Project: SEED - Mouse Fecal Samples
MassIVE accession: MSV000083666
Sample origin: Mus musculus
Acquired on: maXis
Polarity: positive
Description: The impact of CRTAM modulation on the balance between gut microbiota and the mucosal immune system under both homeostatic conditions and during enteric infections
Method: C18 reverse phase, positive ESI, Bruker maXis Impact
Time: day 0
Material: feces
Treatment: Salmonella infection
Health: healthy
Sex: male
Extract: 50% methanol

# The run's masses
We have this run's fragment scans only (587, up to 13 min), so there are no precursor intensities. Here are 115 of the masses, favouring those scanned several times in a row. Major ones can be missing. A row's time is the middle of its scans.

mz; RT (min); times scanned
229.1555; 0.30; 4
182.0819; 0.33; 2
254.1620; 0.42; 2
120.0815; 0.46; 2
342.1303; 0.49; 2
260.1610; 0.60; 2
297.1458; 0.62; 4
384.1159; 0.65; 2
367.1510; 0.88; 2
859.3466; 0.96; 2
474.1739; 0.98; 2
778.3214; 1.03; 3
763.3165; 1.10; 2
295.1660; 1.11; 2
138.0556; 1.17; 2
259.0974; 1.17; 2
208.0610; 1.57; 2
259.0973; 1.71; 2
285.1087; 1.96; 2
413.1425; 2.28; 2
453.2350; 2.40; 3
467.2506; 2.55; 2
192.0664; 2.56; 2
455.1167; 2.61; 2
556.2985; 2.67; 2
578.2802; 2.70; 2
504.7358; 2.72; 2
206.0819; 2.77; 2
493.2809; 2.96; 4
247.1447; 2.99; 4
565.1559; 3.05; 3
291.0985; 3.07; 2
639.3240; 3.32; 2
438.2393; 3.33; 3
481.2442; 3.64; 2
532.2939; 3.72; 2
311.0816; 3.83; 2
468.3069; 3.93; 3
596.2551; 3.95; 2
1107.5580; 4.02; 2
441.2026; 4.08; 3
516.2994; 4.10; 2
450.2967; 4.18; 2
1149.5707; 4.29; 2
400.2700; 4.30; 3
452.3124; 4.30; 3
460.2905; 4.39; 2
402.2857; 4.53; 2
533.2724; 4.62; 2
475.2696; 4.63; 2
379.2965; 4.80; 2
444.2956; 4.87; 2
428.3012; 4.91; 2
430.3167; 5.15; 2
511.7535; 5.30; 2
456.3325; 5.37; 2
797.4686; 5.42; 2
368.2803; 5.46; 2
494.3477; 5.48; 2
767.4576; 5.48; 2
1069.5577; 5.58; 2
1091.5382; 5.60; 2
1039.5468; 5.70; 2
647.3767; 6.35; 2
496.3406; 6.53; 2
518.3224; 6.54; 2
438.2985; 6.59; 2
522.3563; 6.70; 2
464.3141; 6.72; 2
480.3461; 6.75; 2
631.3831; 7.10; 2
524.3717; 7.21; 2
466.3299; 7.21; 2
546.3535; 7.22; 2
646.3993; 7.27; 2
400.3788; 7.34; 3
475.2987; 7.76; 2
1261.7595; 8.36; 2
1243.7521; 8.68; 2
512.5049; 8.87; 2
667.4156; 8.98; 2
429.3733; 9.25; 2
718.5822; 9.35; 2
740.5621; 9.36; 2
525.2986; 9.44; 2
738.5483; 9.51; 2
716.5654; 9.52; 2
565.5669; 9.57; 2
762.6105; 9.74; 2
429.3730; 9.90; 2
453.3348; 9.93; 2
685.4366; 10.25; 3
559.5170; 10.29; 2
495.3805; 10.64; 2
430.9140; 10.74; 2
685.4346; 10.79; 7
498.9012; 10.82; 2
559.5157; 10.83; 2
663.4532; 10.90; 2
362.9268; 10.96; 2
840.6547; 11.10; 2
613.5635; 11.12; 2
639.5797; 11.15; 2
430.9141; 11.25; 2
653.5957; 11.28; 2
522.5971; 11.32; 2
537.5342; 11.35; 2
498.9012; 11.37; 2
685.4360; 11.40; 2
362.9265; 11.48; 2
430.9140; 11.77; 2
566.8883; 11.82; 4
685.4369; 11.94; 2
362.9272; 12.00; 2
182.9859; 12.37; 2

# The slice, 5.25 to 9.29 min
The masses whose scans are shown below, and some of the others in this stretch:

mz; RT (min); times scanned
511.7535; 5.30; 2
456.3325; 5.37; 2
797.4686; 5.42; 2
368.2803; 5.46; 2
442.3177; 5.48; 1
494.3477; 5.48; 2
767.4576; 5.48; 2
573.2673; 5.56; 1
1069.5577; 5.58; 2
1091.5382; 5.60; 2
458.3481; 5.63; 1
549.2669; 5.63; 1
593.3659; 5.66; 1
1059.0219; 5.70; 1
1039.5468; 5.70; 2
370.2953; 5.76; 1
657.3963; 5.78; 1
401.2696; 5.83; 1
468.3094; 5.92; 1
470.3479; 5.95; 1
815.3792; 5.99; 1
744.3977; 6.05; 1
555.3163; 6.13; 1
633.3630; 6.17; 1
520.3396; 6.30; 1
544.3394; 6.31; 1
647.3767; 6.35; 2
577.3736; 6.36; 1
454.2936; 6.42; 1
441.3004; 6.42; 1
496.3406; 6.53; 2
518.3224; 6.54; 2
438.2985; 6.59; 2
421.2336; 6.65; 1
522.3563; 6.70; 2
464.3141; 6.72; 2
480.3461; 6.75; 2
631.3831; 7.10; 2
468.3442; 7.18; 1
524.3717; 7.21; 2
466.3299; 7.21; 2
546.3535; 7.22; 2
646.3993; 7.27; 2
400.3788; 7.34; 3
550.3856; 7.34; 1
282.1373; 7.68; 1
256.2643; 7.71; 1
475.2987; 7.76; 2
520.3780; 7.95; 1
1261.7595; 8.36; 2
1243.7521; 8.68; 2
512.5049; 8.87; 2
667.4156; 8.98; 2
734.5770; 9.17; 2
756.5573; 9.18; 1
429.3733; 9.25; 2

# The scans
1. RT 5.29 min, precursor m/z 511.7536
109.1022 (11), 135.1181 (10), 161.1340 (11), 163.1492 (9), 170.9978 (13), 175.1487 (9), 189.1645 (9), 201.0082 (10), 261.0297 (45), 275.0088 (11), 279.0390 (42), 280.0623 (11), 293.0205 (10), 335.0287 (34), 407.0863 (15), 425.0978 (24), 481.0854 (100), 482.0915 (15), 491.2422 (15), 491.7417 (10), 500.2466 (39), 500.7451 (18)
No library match. No confident formula. By mass alone: 163.1492 C12H19+, 161.1340 C12H17+, 135.1181 C10H15+, 109.1022 C8H13+.

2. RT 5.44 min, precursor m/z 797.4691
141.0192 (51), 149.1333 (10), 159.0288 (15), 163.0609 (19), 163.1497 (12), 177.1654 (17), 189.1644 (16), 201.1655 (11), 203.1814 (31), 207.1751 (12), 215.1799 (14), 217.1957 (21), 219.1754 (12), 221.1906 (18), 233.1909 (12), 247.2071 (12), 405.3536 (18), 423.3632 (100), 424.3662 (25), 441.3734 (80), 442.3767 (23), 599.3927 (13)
[M+H]+ of C42H68O14; a weak lead is Soyasaponin III, CC1(C)CC(O)C2(C)CCC3(C)C(=CCC4C5(C)CCC(OC6OC(C(=O)O)C(O)C(O)C6OC6OC(CO)C(O)C(O)C6O)C(C)(CO)C5CCC43C)C2C1 or something close to it. Estimated probability 0.68. Class: Prenol lipids.
Peak formulas, by exact mass: 441.3734 C30H49O2+; 423.3632 C30H47O+; 405.3536 C30H45+; 247.2071 C17H27O+; 233.1909 C16H25O+; 221.1906 C15H25O+; 219.1754 C15H23O+; 217.1957 C16H25+; 215.1799 C16H23+; 207.1751 C14H23O+; 203.1814 C15H23+; 201.1655 C15H21+; 189.1644 C14H21+; 177.1654 C13H21+; 163.1497 C12H19+; 163.0609 C6H11O5+; 159.0288 C6H7O5+; 149.1333 C11H17+; 141.0192 C6H5O4+

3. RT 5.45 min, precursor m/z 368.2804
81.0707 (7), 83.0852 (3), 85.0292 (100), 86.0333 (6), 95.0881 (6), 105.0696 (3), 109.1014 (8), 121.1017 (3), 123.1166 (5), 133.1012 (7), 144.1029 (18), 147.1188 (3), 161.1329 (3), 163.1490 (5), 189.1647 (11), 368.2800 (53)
Ion formula C21H38NO4+; adduct and structure open. Estimated probability 1.00. Class: Fatty Acyls.
Peak formulas, by exact mass: 368.2800 precursor; 189.1647 C14H21+ (loss of C7H17NO4); 163.1490 C12H19+; 144.1029 C7H14NO2+; 133.1012 C10H13+; 123.1166 C9H15+; 109.1014 C8H13+; 85.0292 C4H5O2+; 81.0707 C6H9+

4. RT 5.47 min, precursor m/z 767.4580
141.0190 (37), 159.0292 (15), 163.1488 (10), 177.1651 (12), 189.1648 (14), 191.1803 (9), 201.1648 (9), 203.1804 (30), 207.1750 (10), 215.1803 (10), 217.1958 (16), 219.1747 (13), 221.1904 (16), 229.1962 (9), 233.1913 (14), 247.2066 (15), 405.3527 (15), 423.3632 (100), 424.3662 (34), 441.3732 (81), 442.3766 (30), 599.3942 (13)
[M+H]+ of C41H66O13; probably Soyasaponin IV, CC1(C)CC(O)C2(C)CCC3(C)C(=CCC4C5(C)CCC(OC6OC(C(=O)O)C(O)C(O)C6OC6OCC(O)C(O)C6O)C(C)(CO)C5CCC43C)C2C1 or a near isomer. Estimated probability 0.85.
Peak formulas, by exact mass: 599.3942 C36H55O7+ (loss of C5H12O6); 441.3732 C30H49O2+; 423.3632 C30H47O+; 405.3527 C30H45+; 247.2066 C17H27O+; 233.1913 C16H25O+; 229.1962 C17H25+; 221.1904 C15H25O+; 219.1747 C15H23O+; 217.1958 C16H25+; 215.1803 C16H23+; 207.1750 C14H23O+; 203.1804 C15H23+; 201.1648 C15H21+; 191.1803 C14H23+; 189.1648 C14H21+; 177.1651 C13H21+; 163.1488 C12H19+; 159.0292 C6H7O5+; 141.0190 C6H5O4+
Chance of each structure for C41H66O13 [M+H]+: 31% Soyasaponin IV, CC1(C)CC(O)C2(C)CCC3(C)C(=CCC4C5(C)CCC(OC6OC(C(=O)O)C(O)C(O)C6OC6OCC(O)C(O)C6O)C(C)(CO)C5CCC43C)C2C1; 5% CC1(C)CC(O)C2(C)CCC3(C)C(=CCC4C5(C)CCC(OC6OC(C(=O)O)C(O)C(O)C6OC6OC(CO)C(O)C6O)C(C)(CO)C5CCC43C)C2C1; 64% not listed

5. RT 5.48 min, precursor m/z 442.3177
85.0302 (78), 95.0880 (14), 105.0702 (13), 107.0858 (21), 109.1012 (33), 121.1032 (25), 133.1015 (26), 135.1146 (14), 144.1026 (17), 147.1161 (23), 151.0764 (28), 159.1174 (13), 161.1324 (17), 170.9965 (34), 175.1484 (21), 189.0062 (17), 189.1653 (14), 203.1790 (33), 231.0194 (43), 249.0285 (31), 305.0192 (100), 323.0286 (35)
Lipid: CAR 17:2;O2 (C24H43NO6, [M+H]+).
Peak formulas, by exact mass: 189.1653 C14H21+; 175.1484 C13H19+; 161.1324 C12H17+; 159.1174 C12H15+; 151.0764 C9H11O2+; 144.1026 C7H14NO2+; 133.1015 C10H13+; 109.1012 C8H13+; 107.0858 C8H11+; 105.0702 C8H9+

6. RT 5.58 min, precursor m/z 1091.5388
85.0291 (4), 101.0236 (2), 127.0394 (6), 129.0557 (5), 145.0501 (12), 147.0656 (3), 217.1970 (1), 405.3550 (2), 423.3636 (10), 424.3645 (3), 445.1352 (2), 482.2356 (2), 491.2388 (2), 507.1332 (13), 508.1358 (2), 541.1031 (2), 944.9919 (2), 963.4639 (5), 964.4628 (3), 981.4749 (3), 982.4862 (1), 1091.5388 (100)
[M+Na]+ of C54H84O21; probably Soyasaponin bg, CC1=C(O)C(=O)CC(OC2CC(C)(C)CC3C4=CCC5C6(C)CCC(OC7OC(C(=O)O)C(O)C(O)C7OC7OC(CO)C(O)C(O)C7OC7OC(C)C(O)C(O)C7O)C(C)(CO)C6CCC5(C)C4(C)CCC23C)O1 or a near isomer. Estimated probability 0.74.
Peak formulas, by exact mass: 1091.5388 precursor; 982.4862 C49H74O20+•; 405.3550 C30H45+; 217.1970 C16H25+; 147.0656 C6H11O4+; 145.0501 C6H9O4+; 129.0557 C6H9O3+; 127.0394 C6H7O3+; 101.0236 C4H5O3+; 85.0291 C4H5O2+
Chance of each structure for C54H84O21 [M+Na]+: 48% Soyasaponin bg, CC1=C(O)C(=O)CC(OC2CC(C)(C)CC3C4=CCC5C6(C)CCC(OC7OC(C(=O)O)C(O)C(O)C7OC7OC(CO)C(O)C(O)C7OC7OC(C)C(O)C(O)C7O)C(C)(CO)C6CCC5(C)C4(C)CCC23C)O1; 52% not listed

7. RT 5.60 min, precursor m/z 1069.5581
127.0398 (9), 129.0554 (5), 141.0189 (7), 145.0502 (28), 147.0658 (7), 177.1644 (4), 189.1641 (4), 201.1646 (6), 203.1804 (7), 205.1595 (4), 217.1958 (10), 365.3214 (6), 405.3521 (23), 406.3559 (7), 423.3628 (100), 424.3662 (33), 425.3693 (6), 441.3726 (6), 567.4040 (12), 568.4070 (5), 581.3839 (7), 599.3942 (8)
Elutes with scan 6, and together they fit one molecule, C54H84O21, as [M+Na]+ there and [M+H]+ here. [M+H]+ of C54H84O21; probably Soyasaponin bg, CC1=C(O)C(=O)CC(OC2CC(C)(C)CC3C4=CCC5C6(C)CCC(OC7OC(C(=O)O)C(O)C(O)C7OC7OC(CO)C(O)C(O)C7OC7OC(C)C(O)C(O)C7O)C(C)(CO)C6CCC5(C)C4(C)CCC23C)O1 or a near isomer. Estimated probability 0.72.
Peak formulas, by exact mass: 599.3942 C36H55O7+; 441.3726 C30H49O2+; 423.3628 C30H47O+; 405.3521 C30H45+; 365.3214 C27H41+; 217.1958 C16H25+; 205.1595 C14H21O+; 203.1804 C15H23+; 201.1646 C15H21+; 189.1641 C14H21+; 177.1644 C13H21+; 147.0658 C6H11O4+; 145.0502 C6H9O4+; 141.0189 C6H5O4+; 129.0554 C6H9O3+; 127.0398 C6H7O3+

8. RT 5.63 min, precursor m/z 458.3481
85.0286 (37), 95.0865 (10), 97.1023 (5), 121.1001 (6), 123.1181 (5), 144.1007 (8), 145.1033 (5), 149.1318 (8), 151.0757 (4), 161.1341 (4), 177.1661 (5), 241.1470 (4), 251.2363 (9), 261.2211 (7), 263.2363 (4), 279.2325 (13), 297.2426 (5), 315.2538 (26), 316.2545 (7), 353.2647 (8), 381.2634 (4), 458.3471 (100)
C25H48NO6+; most likely C25H47NO6 as [M+H]+. No structure assigned. Estimated probability 0.89.
Peak formulas, by exact mass: 458.3471 precursor; 381.2634 C22H37O5+; 315.2538 C18H35O4+ (loss of C7H13NO2); 297.2426 C18H33O3+ (loss of C7H15NO3); 279.2325 C18H31O2+ (loss of C7H17NO4); 241.1470 C16H19NO+•; 161.1341 C12H17+; 151.0757 C9H11O2+; 123.1181 C9H15+; 97.1023 C7H13+; 95.0865 C7H11+; 85.0286 C4H5O2+

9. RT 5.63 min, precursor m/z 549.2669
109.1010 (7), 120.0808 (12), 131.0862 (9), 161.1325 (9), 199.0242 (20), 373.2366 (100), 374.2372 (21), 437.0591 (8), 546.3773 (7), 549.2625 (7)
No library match. No confident formula. Neutral losses: C6H8O6 to 373.2366. By mass alone: 161.1325 C12H17+, 131.0862 C10H11+, 120.0808 C8H10N+, 109.1010 C8H13+.

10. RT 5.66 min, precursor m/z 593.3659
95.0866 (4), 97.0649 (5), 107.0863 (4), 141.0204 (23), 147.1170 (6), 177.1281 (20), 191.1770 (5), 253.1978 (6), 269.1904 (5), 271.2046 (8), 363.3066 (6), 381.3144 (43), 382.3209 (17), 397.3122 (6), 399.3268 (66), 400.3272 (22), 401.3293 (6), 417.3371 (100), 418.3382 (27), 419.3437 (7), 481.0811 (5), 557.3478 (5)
C33H53O9+; most likely C33H52O9 as [M+H]+. No structure assigned. Estimated probability 0.96.
Peak formulas, by exact mass: 557.3478 C33H49O7+ (loss of 2 H2O); 417.3371 C27H45O3+ (loss of C6H8O6); 399.3268 C27H43O2+ (loss of C6H10O7); 397.3122 C27H41O2+ (loss of C6H12O7); 363.3066 C27H39+; 269.1904 C19H25O+; 177.1281 C12H17O+; 147.1170 C11H15+; 107.0863 C8H11+; 97.0649 C6H9O+; 95.0866 C7H11+

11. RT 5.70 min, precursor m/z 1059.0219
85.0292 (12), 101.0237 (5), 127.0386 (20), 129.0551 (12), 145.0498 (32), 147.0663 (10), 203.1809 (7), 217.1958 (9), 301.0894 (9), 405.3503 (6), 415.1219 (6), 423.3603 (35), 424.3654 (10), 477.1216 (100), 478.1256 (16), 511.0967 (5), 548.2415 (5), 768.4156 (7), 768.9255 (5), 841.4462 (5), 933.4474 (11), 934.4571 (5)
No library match. No confident formula. By mass alone: 101.0237 C4H5O3+, 85.0292 C4H5O2+.

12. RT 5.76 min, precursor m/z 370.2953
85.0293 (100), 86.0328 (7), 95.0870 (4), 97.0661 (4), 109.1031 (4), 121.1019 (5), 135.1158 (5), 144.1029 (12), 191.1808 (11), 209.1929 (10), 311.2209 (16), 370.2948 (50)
Level 3: CAR 14:1 | C21H39NO4 | [M+H]+.
Peak formulas, by exact mass: 370.2948 precursor; 191.1808 C14H23+ (loss of C7H17NO4); 144.1029 C7H14NO2+; 121.1019 C9H13+; 97.0661 C6H9O+; 85.0293 C4H5O2+

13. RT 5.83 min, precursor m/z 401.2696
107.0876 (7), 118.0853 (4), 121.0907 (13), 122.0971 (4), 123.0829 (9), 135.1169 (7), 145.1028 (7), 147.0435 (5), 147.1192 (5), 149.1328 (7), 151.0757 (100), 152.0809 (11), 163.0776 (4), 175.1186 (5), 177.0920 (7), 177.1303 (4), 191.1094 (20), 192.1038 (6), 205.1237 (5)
Ion formula probably C25H37O4+. Estimated probability 0.62.
Peak formulas, by exact mass: 205.1237 C13H17O2+ (loss of C12H20O2); 177.0920 C11H13O2+; 151.0757 C9H11O2+; 149.1328 C11H17+; 145.1028 C11H13+; 135.1169 C10H15+
Chance of each structure for C25H36O4 [M+H]+: 32% 11'-carboxy-gamma-tocotrienol, CC(=CCCC1(C)CCc2cc(O)c(C)c(C)c2O1)CCC=C(C)CCC(=O)O; 68% not listed

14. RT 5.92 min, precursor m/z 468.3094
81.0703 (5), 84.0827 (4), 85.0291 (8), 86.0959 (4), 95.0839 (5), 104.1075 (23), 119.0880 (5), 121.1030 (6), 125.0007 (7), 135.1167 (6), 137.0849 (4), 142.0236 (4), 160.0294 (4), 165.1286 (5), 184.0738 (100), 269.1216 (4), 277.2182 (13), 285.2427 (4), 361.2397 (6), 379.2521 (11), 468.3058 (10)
Lipid: LPC 14:0 (C22H46NO7P, [M+H]+).
Peak formulas, by exact mass: 468.3058 precursor; 285.2427 C17H33O3+ (loss of C5H14NO4P); 184.0738 C5H15NO4P+; 165.1286 C11H17O+; 135.1167 C10H15+; 125.0007 C2H6O4P+; 104.1075 C5H14NO+; 86.0959 C5H12N+; 85.0291 C4H5O2+; 81.0703 C6H9+

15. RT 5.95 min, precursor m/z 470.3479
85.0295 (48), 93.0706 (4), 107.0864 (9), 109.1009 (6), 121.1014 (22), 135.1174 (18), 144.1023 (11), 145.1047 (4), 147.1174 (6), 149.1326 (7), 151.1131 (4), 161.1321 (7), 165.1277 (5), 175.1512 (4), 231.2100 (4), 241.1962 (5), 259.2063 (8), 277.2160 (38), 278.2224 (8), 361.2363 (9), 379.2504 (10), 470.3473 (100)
CAR 19:2;O2, C26H47NO6, [M+H]+; acylcarnitine by its class-specific fragments. Only the carbons, unsaturation and extra oxygens of the chain are known.
Peak formulas, by exact mass: 470.3473 precursor; 241.1962 C18H25+; 165.1277 C11H17O+; 151.1131 C10H15O+; 149.1326 C11H17+; 147.1174 C11H15+; 144.1023 C7H14NO2+; 135.1174 C10H15+; 121.1014 C9H13+; 109.1009 C8H13+; 107.0864 C8H11+; 93.0706 C7H9+; 85.0295 C4H5O2+

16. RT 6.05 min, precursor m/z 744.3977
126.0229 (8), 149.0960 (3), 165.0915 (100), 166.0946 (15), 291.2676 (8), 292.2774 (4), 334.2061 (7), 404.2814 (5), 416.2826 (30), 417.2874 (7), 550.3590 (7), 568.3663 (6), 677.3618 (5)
C37H62NO12S+; most likely C37H61NO12S as [M+H]+. No structure assigned. Estimated probability 0.89.
Peak formulas, by exact mass: 677.3618 C33H57O12S+ (loss of C4H5N); 568.3663 C34H50NO6+; 416.2826 C25H38NO4+; 404.2814 C24H38NO4+; 334.2061 C16H32NO4S+; 165.0915 C10H13O2+; 126.0229 C2H8NO3S+
Chance of each structure for C37H61NO12S [M+H]+: 21% Cc1c(C)c2c(c(C)c1OC1OC(C(=O)O)C(O)C(O)C1O)CCC(C)(CCCC(C)CCCC(C)CCCC(C)C(=O)NCCS(=O)(=O)O)O2 (in silico); 79% not listed

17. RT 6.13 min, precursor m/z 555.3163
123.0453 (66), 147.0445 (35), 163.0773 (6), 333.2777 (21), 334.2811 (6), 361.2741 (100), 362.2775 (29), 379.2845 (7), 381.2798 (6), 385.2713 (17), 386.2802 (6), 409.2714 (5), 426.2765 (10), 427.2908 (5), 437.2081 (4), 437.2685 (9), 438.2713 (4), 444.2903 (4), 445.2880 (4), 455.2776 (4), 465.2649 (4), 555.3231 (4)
C29H47O10+; most likely C29H46O10 as [M+H]+. No structure assigned. Estimated probability 0.96.
Peak formulas, by exact mass: 555.3231 precursor; 465.2649 C29H37O5+; 437.2685 C28H37O4+; 426.2765 C27H38O4+•; 381.2798 C26H37O2+; 379.2845 C23H39O4+ (loss of C6H8O6); 361.2741 C23H37O3+ (loss of C6H10O7); 147.0445 C9H7O2+; 123.0453 C7H7O2+

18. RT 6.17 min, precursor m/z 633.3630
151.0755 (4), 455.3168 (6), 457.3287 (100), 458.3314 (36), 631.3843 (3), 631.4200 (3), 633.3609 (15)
C33H54NaO10+; most likely C33H54O10 as [M+Na]+. No structure assigned. Estimated probability 0.75.
Peak formulas, by exact mass: 633.3609 precursor; 457.3287 C27H46NaO4+ (loss of C6H8O6); 151.0755 C9H11O2+

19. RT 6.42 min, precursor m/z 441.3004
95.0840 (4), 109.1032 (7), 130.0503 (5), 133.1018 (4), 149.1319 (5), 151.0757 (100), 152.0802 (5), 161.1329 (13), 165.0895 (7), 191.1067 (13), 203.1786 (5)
Ion formula C28H41O4+; adduct and structure open. Estimated probability 1.00.
Peak formulas, by exact mass: 191.1067 C12H15O2+; 161.1329 C12H17+; 151.0757 C9H11O2+; 133.1018 C10H13+
Chance of each structure for C28H40O4 [M+H]+: 10% 13'-carboxy-gamma-tocotrienol, CC(=CCCC(C)=CCCC1(C)CCc2cc(O)c(C)c(C)c2O1)CCC=C(C)C(=O)O; 4% COc1cc(C)c(O)c(CC=C(C)CC2=C(CC(C)(C)O)C(=O)C3(C)CCCC3(C)C2)c1; 86% not listed

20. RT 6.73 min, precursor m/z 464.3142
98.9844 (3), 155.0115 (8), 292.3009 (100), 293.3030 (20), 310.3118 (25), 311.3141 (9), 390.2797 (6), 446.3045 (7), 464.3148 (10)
[M+H]+ of LPE O-18:2, C23H46NO6P; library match, given at the level the spectrum supports. Compound class: ether lysophosphatidylethanolamine.
Peak formulas, by exact mass: 464.3148 precursor; 446.3045 C23H45NO5P+ (loss of H2O); 390.2797 C20H41NO4P+ (loss of C3H6O2); 310.3118 C20H40NO+ (loss of C3H7O5P); 292.3009 C20H38N+ (loss of C3H9O6P); 155.0115 C3H8O5P+

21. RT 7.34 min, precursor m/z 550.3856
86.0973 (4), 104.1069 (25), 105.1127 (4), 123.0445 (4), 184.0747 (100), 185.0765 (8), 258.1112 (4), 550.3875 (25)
Fragments are those of a lysophosphatidylcholine. Mass fits LPC 20:1, C28H56NO7P, as [M+H]+.
Peak formulas, by exact mass: 550.3875 precursor; 184.0747 C5H15NO4P+; 123.0445 C7H7O2+; 104.1069 C5H14NO+

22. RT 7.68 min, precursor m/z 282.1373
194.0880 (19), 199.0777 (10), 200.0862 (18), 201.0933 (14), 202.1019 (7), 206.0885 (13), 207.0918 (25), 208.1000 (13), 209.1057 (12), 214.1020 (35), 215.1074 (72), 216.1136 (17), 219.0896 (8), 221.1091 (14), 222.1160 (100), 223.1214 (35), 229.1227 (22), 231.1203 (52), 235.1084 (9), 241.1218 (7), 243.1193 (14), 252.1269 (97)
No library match. No confident formula. Neutral losses: CH2O to 252.1269, C2H4O2 to 222.1160.

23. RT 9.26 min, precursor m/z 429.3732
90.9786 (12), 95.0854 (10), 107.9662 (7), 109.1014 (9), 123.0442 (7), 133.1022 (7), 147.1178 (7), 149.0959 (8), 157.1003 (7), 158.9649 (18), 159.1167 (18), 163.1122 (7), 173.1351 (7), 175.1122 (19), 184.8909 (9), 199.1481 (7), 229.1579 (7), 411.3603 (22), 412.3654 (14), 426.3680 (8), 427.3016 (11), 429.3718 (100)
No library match. No confident formula. By mass alone: 147.1178 C11H15+, 133.1022 C10H13+, 109.1014 C8H13+, 95.0854 C7H11+.

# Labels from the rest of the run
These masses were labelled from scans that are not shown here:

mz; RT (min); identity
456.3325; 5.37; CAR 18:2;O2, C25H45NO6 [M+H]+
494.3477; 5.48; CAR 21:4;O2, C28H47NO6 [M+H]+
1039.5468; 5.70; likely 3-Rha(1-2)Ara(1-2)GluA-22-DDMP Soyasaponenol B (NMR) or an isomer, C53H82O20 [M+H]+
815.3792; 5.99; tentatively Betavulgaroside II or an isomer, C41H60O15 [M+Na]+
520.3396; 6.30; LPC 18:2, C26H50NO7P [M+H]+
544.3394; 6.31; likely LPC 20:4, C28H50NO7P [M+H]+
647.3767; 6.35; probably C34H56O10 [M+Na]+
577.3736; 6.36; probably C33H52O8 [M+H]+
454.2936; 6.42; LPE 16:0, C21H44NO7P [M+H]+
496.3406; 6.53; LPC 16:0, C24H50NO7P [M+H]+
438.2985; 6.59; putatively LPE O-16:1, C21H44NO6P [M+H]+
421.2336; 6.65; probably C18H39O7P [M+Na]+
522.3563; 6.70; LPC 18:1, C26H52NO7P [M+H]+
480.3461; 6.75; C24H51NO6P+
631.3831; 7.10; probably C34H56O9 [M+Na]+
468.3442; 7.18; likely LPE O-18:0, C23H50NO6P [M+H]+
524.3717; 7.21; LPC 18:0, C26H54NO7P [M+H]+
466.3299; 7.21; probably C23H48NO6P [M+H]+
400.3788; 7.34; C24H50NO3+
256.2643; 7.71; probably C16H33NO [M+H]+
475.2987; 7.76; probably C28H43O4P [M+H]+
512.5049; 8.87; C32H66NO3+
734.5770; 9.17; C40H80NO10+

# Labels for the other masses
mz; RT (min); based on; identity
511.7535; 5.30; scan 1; not assigned
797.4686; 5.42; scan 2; tentatively Soyasaponin III or an isomer, C42H68O14 [M+H]+
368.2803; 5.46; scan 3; C21H38NO4+
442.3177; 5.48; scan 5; CAR 17:2;O2, C24H43NO6 [M+H]+
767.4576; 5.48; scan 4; likely Soyasaponin IV or an isomer, C41H66O13 [M+H]+
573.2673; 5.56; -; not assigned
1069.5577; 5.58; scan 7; likely Soyasaponin bg or an isomer, C54H84O21 [M+H]+
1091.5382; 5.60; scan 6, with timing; probably [M+Na]+ of the molecule that gives 1069.5577 (likely Soyasaponin bg or an isomer)
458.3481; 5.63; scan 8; probably C25H47NO6 [M+H]+
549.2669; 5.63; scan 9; not assigned
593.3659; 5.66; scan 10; probably C33H52O9 [M+H]+
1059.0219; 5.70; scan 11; not assigned
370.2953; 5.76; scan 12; CAR 14:1, C21H39NO4 [M+H]+
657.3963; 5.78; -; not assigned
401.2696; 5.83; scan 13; tentatively C25H37O4+
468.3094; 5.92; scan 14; LPC 14:0, C22H46NO7P [M+H]+
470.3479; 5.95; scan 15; CAR 19:2;O2, C26H47NO6 [M+H]+
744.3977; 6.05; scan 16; probably C37H61NO12S [M+H]+
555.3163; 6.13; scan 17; probably C29H46O10 [M+H]+
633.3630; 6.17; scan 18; probably C33H54O10 [M+Na]+
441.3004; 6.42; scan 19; C28H41O4+
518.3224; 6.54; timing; probably [M+Na]+ of the molecule that gives 496.3406 (LPC 16:0)
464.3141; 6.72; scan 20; putatively LPE O-18:2, C23H46NO6P [M+H]+
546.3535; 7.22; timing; probably [M+Na]+ of the molecule that gives 524.3717 (LPC 18:0)
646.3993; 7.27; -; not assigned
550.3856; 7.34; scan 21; LPC 20:1, C28H56NO7P [M+H]+
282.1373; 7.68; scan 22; not assigned
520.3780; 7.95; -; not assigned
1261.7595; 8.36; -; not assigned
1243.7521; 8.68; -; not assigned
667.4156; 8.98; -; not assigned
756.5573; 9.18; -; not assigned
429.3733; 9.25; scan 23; not assigned

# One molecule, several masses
- At 5.58 min, 2 masses probably come from one molecule, likely Soyasaponin bg or an isomer (C54H84O21): 1069.5577 [M+H]+ and 1091.5382 [M+Na]+.
- At 6.53 min, 2 masses probably come from one molecule, LPC 16:0 (C24H50NO7P): 496.3406 [M+H]+ and 518.3224 [M+Na]+.
- At 7.21 min, 2 masses probably come from one molecule, LPC 18:0 (C26H54NO7P): 524.3717 [M+H]+ and 546.3535 [M+Na]+.